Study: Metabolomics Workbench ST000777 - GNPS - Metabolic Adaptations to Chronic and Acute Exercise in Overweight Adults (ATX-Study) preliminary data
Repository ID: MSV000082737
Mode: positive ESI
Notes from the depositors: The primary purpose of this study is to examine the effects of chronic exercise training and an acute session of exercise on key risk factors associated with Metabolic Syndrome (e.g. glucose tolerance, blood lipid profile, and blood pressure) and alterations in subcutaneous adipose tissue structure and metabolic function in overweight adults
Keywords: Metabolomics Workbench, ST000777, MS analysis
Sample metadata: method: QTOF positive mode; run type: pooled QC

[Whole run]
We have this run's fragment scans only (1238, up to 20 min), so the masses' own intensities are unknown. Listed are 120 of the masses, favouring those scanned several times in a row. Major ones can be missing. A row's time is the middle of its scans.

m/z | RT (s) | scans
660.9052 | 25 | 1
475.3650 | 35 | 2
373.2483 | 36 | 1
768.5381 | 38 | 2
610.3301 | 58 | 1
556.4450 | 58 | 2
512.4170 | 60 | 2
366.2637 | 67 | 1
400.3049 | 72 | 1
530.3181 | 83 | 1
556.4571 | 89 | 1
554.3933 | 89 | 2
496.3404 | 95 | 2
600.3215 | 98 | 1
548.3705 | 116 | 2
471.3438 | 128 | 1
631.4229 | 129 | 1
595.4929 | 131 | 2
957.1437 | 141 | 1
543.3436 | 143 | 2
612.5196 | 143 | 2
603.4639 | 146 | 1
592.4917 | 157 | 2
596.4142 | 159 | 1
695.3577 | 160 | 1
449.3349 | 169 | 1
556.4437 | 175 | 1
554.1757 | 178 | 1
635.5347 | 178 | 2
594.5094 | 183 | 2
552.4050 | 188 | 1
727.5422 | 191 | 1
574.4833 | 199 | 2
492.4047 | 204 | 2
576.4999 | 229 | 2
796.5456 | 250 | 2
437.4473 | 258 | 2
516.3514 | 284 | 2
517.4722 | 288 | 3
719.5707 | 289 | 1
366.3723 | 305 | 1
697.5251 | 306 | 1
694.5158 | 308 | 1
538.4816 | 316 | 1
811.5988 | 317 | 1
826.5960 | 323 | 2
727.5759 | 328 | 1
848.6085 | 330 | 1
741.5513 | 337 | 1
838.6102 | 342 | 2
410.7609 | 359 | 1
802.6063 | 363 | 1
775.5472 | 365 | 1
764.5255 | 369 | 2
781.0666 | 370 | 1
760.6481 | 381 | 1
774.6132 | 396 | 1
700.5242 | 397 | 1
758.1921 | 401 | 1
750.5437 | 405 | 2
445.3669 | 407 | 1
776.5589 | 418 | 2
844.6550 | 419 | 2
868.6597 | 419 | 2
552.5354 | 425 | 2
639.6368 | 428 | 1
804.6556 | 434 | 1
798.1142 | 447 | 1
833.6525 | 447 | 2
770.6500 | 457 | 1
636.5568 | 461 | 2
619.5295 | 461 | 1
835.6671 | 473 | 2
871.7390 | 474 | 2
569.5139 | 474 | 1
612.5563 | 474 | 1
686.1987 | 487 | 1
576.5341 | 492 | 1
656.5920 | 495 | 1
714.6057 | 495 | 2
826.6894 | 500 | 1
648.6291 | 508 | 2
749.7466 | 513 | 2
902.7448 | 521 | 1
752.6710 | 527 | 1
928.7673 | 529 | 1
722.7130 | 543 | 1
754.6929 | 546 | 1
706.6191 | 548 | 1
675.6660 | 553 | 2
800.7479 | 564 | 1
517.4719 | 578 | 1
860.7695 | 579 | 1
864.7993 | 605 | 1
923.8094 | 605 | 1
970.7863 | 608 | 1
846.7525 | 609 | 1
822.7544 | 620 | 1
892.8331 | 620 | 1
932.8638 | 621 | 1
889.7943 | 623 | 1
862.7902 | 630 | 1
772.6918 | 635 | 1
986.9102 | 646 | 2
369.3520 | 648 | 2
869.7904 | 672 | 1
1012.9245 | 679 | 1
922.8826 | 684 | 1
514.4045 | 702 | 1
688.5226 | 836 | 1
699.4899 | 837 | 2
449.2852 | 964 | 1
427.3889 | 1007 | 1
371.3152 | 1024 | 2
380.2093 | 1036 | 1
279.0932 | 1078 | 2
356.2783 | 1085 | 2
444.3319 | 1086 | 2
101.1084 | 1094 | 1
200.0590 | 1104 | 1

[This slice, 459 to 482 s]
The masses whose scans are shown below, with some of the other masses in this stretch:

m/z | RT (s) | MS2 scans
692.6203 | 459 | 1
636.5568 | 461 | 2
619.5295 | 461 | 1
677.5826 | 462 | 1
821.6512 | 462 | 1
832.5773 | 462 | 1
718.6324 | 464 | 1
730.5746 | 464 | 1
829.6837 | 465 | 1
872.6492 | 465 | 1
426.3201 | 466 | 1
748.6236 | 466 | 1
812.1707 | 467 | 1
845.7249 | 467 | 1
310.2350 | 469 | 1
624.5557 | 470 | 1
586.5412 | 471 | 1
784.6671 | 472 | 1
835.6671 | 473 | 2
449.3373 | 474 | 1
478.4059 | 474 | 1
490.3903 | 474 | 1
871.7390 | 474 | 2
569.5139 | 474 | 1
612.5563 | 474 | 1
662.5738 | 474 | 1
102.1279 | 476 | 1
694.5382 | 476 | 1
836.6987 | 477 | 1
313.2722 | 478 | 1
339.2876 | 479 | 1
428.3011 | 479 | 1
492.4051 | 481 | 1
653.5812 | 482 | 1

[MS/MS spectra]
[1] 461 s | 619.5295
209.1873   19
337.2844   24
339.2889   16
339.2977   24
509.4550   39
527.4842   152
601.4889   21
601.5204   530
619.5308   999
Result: Mass differences fit H2O to 601.5204. Ion C39H71O5+, likely [M+H]+ of C39H70O5; structure open. Class: Glycerolipids. A better scan would help confirm this.

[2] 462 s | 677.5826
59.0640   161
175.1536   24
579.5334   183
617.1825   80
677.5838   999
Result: Tentative composition C41H77N2O5+. Another ion of the same compound would help confirm this.

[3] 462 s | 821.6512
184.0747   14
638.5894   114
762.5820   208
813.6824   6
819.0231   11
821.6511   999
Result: Ion C46H91N2NaO6P+, likely [M+Na]+ of C46H91N2O6P; structure open. Class: Sphingolipids.

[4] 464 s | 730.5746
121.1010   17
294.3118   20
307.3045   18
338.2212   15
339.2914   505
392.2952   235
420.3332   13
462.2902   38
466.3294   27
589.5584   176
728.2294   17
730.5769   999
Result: Mass differences fit C2H8NO4P to 589.5584. A weak lead: PE O-36:2, C41H80NO7P, [M+H]+.

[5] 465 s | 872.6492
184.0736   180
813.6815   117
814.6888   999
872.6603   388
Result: Tentative composition C50H92NNaO7P+. Some main peaks are unassigned, so the spectrum may be mixed.

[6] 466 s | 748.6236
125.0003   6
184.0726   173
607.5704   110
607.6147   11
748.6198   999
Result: The ion is C42H87NO7P+. Class: Glycerophospholipids.

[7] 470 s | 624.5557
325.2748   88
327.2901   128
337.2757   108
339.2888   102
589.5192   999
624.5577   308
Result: Ion C38H74NO5+, likely [M+NH4]+ of C38H70O5; structure open. Class: Glycerolipids.

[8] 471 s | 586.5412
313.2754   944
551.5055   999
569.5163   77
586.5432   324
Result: [M+NH4]+ of DG 16:0_16:0, C35H68O5 (rule-based lipid annotation).

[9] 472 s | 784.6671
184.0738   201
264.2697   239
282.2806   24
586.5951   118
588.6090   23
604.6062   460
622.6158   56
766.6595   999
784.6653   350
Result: Ion C46H90NO8+, likely [M+H]+ of C46H89NO8; structure open. Class: Sphingolipids.

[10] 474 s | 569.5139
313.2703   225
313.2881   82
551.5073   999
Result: Comes out with scan 8, and the two masses fit one molecule, C35H68O5, as [M+NH4]+ there and [M+H]+ here. The ion is then C35H69O5+.

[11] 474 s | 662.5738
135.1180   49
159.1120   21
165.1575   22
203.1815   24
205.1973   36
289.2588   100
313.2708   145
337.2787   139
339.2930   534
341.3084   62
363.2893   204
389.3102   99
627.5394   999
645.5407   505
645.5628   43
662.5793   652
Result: The ion is C41H76NO5+.

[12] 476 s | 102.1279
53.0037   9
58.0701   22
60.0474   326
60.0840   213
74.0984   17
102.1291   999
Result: Tentative composition C6H16N+.

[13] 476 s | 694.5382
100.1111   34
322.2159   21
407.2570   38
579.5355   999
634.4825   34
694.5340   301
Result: The ion is C37H77NO8P+.

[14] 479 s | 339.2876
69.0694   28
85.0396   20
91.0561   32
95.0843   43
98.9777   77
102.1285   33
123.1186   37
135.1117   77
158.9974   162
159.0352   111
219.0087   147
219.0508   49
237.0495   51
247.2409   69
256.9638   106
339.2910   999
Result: The ion is C21H39O3+. May be an in-source fragment.

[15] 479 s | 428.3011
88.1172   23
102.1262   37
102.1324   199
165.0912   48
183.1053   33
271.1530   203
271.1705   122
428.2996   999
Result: The ion is C23H42NO6+. A better scan would help confirm this.

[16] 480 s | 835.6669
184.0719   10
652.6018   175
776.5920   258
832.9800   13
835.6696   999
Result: Lipid SM 42:2;O2 (C47H93N2O6P, [M+Na]+); chains and positions are not fixed.

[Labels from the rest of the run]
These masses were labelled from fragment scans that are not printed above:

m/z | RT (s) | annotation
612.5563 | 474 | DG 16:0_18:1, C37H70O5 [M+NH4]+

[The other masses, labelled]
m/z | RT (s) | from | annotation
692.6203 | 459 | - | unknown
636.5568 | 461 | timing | probably [M+NH4]+ of the molecule that gives 619.5295 (C39H70O5)
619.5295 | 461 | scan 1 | probably C39H70O5 [M+H]+
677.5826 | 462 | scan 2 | tentatively C41H77N2O5+
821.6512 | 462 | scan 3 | probably C46H91N2O6P [M+Na]+
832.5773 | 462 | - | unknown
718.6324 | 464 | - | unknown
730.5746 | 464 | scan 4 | tentatively PE O-36:2, C41H80NO7P [M+H]+
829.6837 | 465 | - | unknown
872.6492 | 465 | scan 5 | tentatively C50H92NNaO7P+ (the spectrum may be mixed)
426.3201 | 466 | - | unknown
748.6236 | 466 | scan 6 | C42H87NO7P+
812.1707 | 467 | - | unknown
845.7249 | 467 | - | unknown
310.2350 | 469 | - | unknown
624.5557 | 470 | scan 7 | probably C38H70O5 [M+NH4]+
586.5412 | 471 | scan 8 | DG 16:0_16:0, C35H68O5 [M+NH4]+
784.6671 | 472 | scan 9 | probably C46H89NO8 [M+H]+
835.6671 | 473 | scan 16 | SM 42:2;O2, C47H93N2O6P [M+Na]+
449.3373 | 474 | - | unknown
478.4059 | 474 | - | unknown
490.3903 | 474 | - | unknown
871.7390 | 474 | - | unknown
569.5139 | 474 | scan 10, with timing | probably [M+H]+ of the molecule that gives 586.5412 (DG 16:0_16:0)
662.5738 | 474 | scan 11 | C41H76NO5+
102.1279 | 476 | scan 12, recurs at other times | tentatively C6H16N+ (perhaps background, or a peak's tail)
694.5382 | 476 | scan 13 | probably C37H77NO8P+
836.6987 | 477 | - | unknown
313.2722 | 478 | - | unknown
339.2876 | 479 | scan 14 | probably C21H39O3+
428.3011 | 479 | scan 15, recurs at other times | probably C23H42NO6+ (perhaps background, or a peak's tail)
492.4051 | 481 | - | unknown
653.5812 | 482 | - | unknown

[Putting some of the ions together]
- At 461 s, 2 masses probably come from one molecule, C39H70O5: 619.5295 [M+H]+ and 636.5568 [M+NH4]+.
- At 471 s, 2 masses probably come from one molecule, DG 16:0_16:0 (C35H68O5): 586.5412 [M+NH4]+ and 569.5139 [M+H]+.